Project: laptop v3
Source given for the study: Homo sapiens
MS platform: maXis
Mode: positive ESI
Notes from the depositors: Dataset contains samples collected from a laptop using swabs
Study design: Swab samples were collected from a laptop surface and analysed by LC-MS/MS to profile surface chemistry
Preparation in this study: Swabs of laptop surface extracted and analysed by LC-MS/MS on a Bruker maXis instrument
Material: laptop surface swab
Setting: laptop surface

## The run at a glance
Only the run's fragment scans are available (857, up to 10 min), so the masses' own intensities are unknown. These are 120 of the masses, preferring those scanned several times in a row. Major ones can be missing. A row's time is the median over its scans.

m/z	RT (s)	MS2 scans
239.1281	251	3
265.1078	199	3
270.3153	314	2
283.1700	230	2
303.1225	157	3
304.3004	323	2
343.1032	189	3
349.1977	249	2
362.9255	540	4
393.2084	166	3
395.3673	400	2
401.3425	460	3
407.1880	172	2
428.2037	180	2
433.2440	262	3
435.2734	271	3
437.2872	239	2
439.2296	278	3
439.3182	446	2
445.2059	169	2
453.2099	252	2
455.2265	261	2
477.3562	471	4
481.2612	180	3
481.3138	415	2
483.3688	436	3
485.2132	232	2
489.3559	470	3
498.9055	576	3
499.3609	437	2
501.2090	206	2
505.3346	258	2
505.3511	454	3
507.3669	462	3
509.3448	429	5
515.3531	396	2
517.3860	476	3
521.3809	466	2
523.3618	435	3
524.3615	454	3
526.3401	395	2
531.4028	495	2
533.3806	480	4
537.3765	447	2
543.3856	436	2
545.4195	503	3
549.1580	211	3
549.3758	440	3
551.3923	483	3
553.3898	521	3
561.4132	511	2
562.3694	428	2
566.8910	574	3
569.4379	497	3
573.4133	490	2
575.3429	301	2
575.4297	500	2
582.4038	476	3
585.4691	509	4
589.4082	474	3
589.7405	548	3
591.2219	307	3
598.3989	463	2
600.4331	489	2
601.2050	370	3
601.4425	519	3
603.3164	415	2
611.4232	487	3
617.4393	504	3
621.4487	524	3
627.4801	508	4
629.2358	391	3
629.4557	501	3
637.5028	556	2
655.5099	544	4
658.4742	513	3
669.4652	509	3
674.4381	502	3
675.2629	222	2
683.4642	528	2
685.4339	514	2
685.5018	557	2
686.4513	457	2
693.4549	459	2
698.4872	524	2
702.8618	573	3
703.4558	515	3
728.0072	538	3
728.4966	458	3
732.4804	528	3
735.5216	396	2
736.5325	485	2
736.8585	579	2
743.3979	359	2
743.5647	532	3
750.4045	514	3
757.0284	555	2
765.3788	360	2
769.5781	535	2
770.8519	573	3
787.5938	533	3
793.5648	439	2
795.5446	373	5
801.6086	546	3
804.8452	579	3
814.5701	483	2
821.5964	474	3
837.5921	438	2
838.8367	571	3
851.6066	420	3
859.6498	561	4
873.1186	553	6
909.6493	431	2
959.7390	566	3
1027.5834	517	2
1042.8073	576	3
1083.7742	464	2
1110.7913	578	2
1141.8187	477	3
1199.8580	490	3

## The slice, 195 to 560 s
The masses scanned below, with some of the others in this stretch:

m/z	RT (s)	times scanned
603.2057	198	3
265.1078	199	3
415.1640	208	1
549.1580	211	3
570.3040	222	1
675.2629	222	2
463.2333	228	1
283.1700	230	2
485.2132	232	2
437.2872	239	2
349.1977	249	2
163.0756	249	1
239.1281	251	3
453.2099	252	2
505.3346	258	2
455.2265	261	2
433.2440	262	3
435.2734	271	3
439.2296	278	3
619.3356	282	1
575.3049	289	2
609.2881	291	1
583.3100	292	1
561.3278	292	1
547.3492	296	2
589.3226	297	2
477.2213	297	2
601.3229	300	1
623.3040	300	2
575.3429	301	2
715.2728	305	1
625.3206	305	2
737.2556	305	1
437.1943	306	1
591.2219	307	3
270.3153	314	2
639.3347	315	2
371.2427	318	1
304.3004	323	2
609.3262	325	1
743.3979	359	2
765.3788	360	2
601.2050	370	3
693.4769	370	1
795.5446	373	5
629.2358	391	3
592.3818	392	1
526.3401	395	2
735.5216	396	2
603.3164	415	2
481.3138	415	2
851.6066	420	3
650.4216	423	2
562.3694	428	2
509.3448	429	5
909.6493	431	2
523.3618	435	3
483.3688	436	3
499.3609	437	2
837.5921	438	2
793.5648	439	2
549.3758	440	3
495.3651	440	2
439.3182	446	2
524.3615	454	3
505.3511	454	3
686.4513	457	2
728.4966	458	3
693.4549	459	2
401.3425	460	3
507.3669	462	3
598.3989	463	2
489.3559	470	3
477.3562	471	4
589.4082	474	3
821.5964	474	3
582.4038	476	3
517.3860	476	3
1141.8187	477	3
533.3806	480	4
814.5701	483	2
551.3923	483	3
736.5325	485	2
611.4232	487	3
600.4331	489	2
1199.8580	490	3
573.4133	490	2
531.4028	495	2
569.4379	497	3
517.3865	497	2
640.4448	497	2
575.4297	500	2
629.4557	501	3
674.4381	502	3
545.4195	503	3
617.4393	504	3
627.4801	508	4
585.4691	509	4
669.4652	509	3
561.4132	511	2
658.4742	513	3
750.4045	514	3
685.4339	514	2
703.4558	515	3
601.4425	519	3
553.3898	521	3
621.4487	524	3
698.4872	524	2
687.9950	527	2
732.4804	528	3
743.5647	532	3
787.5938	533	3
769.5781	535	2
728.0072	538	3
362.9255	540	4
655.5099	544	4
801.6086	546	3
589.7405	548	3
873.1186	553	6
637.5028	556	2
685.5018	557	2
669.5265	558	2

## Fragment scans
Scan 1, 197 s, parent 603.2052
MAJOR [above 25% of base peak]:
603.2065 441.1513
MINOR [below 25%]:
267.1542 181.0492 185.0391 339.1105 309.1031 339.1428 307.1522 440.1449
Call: Tentative composition C28H36NaO13+.

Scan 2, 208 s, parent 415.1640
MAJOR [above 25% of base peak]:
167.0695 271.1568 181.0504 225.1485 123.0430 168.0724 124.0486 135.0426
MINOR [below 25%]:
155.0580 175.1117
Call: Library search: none. No confident formula.

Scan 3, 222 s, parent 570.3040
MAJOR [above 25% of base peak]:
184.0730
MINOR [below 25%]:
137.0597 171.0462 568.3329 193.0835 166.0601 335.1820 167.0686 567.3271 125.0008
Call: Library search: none. No confident formula.

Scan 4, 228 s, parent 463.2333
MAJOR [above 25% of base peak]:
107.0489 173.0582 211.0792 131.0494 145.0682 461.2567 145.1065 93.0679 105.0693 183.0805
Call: Tentative composition C25H35O8+. Some main peaks are unassigned, so the spectrum may be mixed.

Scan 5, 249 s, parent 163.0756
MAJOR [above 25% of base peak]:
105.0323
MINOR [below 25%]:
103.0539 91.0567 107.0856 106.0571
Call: Composition C10H11O2+; not identified further. A better scan would help confirm this.

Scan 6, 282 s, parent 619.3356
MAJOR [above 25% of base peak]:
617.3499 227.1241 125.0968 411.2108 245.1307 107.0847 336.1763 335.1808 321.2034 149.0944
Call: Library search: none. No confident formula. By mass alone: 125.0968 C8H13O+, 107.0847 C8H11+.

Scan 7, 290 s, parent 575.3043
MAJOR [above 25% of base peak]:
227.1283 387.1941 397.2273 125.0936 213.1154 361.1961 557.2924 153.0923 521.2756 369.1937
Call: Tentative composition C28H47O12+. A better scan would help confirm this.

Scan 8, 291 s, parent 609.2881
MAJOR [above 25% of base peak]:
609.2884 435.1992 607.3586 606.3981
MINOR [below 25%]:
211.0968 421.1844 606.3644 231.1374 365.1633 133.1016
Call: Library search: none. No confident formula. By mass alone: 133.1016 C10H13+.

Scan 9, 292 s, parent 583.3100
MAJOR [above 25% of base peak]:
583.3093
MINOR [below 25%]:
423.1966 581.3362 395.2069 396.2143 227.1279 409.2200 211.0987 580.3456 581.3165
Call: Tentative composition C28H48NaO11+. This ion alone may not settle the call.

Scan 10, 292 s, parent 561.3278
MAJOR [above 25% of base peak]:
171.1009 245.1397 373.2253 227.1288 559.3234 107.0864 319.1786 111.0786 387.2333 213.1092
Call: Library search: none. No confident formula. By mass alone: 107.0864 C8H11+.

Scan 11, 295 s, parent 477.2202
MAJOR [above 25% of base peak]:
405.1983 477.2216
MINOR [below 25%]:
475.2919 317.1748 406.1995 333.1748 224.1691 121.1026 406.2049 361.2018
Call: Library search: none. No confident formula.

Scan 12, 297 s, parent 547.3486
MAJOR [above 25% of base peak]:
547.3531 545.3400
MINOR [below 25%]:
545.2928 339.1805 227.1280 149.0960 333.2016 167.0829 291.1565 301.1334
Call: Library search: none. No confident formula.

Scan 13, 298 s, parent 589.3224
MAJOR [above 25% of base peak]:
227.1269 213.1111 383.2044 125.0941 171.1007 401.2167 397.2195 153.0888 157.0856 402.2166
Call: Composition C29H49O12+; not identified further. A better scan would help confirm this.

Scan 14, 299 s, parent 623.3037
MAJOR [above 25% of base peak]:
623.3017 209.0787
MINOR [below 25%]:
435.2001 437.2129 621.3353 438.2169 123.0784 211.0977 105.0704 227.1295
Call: Tentative composition C30H48NaO12+. (p = 0.57).
Annotated peaks: 623.3017: precursor | 437.2129: C21H34NaO8+ | 211.0977: C11H15O4+ | 209.0787: C9H14NaO4+ | 123.0784: C6H12NaO+ | 105.0704: C8H9+

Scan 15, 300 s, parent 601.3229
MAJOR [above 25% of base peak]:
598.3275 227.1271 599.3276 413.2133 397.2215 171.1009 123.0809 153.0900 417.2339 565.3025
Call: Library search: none. No confident formula. Losses from the precursor: 2 H2O to 565.3025. By mass alone: 123.0809 C8H11O+.

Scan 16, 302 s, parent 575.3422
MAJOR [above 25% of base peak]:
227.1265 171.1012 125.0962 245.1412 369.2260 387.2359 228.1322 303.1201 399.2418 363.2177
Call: Tentative composition C29H51O11+. A better scan would help confirm this.

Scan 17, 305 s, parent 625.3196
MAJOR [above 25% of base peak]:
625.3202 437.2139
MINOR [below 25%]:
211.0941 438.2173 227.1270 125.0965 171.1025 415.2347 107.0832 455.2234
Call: Tentative composition C30H50NaO12+.
Annotated peaks: 625.3202: precursor | 455.2234: C21H36NaO9+ | 437.2139: C21H34NaO8+ | 415.2347: C21H35O8+ | 227.1270: C12H19O4+ | 211.0941: C9H16NaO4+ | 171.1025: C9H15O3+ | 125.0965: C8H13O+

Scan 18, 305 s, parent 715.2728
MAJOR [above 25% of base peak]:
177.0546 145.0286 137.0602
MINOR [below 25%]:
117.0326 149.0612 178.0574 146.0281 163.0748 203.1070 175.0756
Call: Tentative composition C40H43O12+. (p = 0.88).
Annotated peaks: 203.1070: C13H15O2+ | 177.0546: C10H9O3+ | 175.0756: C11H11O2+ | 163.0748: C10H11O2+ | 145.0286: C9H5O2+ | 137.0602: C8H9O2+ | 117.0326: C8H5O+

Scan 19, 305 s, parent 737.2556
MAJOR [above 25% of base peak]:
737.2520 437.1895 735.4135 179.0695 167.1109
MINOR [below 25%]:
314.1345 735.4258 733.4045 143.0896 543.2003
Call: Tentative composition C40H42NaO12+. A better scan would help confirm this.

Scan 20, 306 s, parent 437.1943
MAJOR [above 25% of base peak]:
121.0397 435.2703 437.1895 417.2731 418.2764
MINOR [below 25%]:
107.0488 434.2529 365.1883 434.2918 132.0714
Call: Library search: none. No confident formula.

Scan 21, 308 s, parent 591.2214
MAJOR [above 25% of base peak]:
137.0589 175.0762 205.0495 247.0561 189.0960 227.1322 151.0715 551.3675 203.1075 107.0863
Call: Tentative composition C31H36NaO10+. A better scan would help confirm this. (p = 0.78).
Annotated peaks: 247.0561: C11H12NaO5+ | 205.0495: C11H9O4+ | 203.1075: C13H15O2+ | 175.0762: C11H11O2+ | 137.0589: C8H9O2+ | 107.0863: C8H11+

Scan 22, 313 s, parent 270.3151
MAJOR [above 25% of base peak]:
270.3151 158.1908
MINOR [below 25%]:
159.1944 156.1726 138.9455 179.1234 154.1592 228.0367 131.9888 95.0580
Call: Composition C18H40N+; not identified further.

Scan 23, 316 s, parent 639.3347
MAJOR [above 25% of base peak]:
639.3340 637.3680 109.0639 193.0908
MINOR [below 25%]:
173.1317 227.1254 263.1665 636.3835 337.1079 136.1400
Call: Tentative composition C31H52NaO12+. This ion alone may not settle the call.

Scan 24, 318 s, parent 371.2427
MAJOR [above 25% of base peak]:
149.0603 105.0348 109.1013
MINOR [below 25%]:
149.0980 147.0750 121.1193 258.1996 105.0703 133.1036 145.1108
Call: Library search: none. No confident formula. By mass alone: 109.1013 C8H13+, 105.0703 C8H9+.

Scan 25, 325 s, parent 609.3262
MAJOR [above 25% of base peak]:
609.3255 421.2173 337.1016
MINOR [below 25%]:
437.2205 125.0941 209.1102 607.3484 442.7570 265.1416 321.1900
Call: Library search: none. No confident formula.

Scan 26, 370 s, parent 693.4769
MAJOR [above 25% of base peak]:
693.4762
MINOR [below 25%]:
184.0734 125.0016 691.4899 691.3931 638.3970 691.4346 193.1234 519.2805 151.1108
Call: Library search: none. No confident formula.

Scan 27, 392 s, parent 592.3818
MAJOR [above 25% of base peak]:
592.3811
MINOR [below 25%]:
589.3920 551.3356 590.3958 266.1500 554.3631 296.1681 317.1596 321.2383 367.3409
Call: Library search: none. No confident formula.

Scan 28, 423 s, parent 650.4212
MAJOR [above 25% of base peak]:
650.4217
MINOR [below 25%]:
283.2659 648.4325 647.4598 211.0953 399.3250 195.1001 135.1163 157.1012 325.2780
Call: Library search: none. No confident formula. By mass alone: 157.1012 C12H13+, 135.1163 C10H15+.

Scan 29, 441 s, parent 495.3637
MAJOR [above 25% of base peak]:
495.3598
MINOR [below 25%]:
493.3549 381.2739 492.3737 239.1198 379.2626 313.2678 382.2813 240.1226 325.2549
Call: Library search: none. No confident formula.

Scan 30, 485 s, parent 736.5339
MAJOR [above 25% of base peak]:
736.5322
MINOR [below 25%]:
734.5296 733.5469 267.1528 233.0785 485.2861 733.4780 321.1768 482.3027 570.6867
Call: Composition C40H75NNaO9+; not identified further. This ion alone may not settle the call.

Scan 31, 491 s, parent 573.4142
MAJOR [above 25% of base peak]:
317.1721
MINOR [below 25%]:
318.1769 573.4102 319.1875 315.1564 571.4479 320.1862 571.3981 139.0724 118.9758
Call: Likely formula C33H58O6 ([M+Na]+, ion C33H58NaO6+). (p = 0.88).
Annotated peaks: 573.4102: precursor | 319.1875: C17H28NaO4+ | 317.1721: C17H26NaO4+

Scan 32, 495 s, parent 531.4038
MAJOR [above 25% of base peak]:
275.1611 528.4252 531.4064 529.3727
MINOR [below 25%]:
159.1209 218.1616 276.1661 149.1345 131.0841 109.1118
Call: Tentative composition C33H55O5+. Some main peaks are unassigned, so the spectrum may be mixed.

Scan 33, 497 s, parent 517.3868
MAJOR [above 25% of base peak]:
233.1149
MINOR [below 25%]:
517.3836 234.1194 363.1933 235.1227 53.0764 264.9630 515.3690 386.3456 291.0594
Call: Likely formula C30H54O5 ([M+Na]+, ion C30H54NaO5+). A better scan would help confirm this. (p = 0.82).
Annotated peaks: 517.3836: precursor | 233.1149: C12H18NaO3+

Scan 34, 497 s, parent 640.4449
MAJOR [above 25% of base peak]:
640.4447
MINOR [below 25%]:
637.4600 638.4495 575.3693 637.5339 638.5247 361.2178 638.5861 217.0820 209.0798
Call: Tentative composition C37H64NNaO4P+. A better scan would help confirm this.

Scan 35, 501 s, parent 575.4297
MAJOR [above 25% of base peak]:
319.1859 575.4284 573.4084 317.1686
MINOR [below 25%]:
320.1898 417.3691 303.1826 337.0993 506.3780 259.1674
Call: Tentative composition C35H59O6+. A better scan would help confirm this. Some main peaks are unassigned, so the spectrum may be mixed.

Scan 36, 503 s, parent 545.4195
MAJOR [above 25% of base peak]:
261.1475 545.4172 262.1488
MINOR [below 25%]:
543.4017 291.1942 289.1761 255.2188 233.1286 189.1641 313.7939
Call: Likely formula C32H58O5 ([M+Na]+, ion C32H58NaO5+). A better scan would help confirm this. (p = 0.81).
Annotated peaks: 545.4172: precursor | 289.1761: C16H26NaO3+ | 189.1641: C14H21+

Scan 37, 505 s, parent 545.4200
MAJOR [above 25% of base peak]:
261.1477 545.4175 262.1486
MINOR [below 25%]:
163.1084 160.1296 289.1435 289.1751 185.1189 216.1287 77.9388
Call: Likely formula C32H58O5 ([M+Na]+, ion C32H58NaO5+). A better scan would help confirm this. (p = 0.79).
Annotated peaks: 545.4175: precursor | 163.1084: C9H16NaO+

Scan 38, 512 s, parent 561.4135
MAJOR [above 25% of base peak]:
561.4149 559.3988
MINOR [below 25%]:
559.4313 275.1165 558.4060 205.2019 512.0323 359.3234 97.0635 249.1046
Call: Tentative composition C34H57O6+. A better scan would help confirm this.

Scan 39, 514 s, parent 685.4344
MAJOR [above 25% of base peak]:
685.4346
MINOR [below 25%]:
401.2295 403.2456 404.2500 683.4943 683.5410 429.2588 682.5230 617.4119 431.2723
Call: Tentative composition C42H63NaO4P+. This ion alone may not settle the call.

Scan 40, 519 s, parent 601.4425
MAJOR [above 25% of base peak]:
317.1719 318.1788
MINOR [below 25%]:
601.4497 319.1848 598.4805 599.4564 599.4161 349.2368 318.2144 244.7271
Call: Tentative composition C37H61O6+. A better scan would help confirm this.

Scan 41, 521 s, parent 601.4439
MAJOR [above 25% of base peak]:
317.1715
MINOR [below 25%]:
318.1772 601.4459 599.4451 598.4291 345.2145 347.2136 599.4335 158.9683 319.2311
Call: Tentative composition C37H61O6+. A better scan would help confirm this. Some main peaks are unassigned, so the spectrum may be mixed.

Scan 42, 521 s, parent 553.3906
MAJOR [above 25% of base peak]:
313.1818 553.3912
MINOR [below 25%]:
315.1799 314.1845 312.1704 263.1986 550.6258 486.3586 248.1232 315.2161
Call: Tentative composition C30H58NaO5S+. (p = 0.67).
Annotated peaks: 553.3912: precursor | 263.1986: C15H28NaO2+
Ranked candidates for C30H58O5S [M+Na]+: Didodecyl 3,3'-sulphinylbispropionate, CCCCCCCCCCCCOC(=O)CC[S+]([O-])CCC(=O)OCCCCCCCCCCCC (0.35) | none of these (0.65)

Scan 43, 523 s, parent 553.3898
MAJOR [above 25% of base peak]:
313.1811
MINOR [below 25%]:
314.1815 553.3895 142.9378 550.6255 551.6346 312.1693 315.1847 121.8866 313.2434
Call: [M+Na]+ of C33H54O5; a weak lead is vitamin e succinate, Cc1c(C)c2c(c(C)c1OC(=O)CCC(=O)O)CCC(C)(CCCC(C)CCCC(C)CCCC(C)C)O2 or something close to it. A better scan would help confirm this. (p = 0.54).
Annotated peaks: 553.3895: precursor | 313.1811: C20H25O3+

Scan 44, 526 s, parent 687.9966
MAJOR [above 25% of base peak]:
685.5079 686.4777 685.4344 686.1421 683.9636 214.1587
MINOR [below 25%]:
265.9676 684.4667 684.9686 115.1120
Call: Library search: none. No confident formula. By mass alone: 115.1120 C7H15O+.

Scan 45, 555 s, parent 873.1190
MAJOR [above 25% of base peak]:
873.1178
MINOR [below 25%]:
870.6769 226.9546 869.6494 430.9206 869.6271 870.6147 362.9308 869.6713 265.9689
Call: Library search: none. No confident formula.

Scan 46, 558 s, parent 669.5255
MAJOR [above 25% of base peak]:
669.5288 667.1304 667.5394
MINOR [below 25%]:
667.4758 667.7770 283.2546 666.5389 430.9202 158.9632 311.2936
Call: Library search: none. No confident formula.

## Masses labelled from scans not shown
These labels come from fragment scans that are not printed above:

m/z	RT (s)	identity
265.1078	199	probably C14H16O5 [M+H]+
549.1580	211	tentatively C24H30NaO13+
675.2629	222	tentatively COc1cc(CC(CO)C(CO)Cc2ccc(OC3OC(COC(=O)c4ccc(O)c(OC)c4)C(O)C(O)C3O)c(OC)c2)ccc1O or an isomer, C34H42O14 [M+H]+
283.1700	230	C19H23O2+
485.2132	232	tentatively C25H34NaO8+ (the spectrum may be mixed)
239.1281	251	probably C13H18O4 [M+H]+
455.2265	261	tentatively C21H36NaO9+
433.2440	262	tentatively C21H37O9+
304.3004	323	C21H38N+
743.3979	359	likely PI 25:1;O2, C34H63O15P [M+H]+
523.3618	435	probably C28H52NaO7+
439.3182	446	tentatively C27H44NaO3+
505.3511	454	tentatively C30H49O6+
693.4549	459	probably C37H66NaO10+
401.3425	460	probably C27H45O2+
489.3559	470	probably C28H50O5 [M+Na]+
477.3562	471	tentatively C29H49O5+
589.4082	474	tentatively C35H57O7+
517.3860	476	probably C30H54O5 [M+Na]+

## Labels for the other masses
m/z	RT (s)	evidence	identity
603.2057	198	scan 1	tentatively C28H36NaO13+
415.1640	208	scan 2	no label
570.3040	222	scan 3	no label
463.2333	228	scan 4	tentatively C25H35O8+ (the spectrum may be mixed)
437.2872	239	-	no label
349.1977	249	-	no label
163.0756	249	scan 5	probably C10H11O2+
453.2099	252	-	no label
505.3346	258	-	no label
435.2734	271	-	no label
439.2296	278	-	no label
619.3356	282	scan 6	no label
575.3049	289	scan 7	tentatively C28H47O12+
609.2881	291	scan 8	no label
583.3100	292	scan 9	tentatively C28H48NaO11+
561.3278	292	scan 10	no label
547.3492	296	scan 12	no label
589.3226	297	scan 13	probably C29H49O12+
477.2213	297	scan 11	no label
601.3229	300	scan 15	no label
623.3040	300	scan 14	tentatively C30H48NaO12+
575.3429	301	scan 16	tentatively C29H51O11+
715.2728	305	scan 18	tentatively C40H43O12+
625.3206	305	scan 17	tentatively C30H50NaO12+
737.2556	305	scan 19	tentatively C40H42NaO12+
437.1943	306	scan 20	no label
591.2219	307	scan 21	tentatively C31H36NaO10+
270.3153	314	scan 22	probably C18H40N+
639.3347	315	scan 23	tentatively C31H52NaO12+
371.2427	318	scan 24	no label
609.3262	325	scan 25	no label
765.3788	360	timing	probably [M+Na]+ of the molecule that gives 743.3979 (likely PI 25:1;O2)
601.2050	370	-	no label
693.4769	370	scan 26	no label
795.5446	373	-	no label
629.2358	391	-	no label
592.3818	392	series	probably a PEG-type polymer or detergent, in a series with steps of C2H4O
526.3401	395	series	probably a PEG-type polymer or detergent, in a series with steps of C2H4O
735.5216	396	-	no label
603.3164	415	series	probably a PEG-type polymer or detergent, in a series with steps of C2H4O
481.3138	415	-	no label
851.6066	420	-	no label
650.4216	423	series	probably a PEG-type polymer or detergent, in a series with steps of C2H4O
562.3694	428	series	probably a PEG-type polymer or detergent, in a series with steps of C2H4O
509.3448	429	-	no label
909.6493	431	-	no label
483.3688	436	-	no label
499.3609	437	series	probably a PEG-type polymer or detergent, in a series with steps of C2H4O
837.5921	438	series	probably a PEG-type polymer or detergent, in a series with steps of C2H4O
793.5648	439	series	probably a PEG-type polymer or detergent, in a series with steps of C2H4O
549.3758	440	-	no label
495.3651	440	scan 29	no label
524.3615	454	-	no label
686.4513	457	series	probably a PEG-type polymer or detergent, in a series with steps of C2H4O
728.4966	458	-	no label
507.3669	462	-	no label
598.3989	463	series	probably a PEG-type polymer or detergent, in a series with steps of C2H4O
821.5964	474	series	probably a PEG-type polymer or detergent, in a series with steps of C2H4O
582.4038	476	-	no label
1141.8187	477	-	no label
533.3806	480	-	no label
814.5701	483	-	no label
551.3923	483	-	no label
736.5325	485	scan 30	probably C40H75NNaO9+
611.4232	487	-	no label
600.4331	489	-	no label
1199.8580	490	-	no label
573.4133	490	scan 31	probably C33H58O6 [M+Na]+
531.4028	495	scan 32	tentatively C33H55O5+ (the spectrum may be mixed)
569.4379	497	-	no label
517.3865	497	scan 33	probably C30H54O5 [M+Na]+
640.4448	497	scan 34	tentatively C37H64NNaO4P+
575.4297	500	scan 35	tentatively C35H59O6+ (the spectrum may be mixed)
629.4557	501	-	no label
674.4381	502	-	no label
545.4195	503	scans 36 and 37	probably C32H58O5 [M+Na]+
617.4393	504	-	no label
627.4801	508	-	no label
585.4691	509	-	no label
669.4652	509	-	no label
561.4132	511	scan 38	tentatively C34H57O6+
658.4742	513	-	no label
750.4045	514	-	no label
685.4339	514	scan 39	tentatively C42H63NaO4P+
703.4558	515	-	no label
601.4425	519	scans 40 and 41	tentatively C37H61O6+
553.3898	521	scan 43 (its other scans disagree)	tentatively vitamin e succinate or an isomer, C33H54O5 [M+Na]+
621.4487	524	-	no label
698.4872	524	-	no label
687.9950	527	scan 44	no label
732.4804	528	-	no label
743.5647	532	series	probably a PEG-type polymer or detergent, in a series with steps of C2H4O
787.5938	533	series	probably a PEG-type polymer or detergent, in a series with steps of C2H4O
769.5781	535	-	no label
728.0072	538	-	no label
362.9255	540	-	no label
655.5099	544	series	probably a PEG-type polymer or detergent, in a series with steps of C2H4O
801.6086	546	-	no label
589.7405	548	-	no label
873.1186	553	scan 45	no label
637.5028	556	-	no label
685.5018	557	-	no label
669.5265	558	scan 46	no label

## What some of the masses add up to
- At 359 s, 2 masses probably come from one molecule, likely PI 25:1;O2 (C34H63O15P): 743.3979 [M+H]+ and 765.3788 [M+Na]+.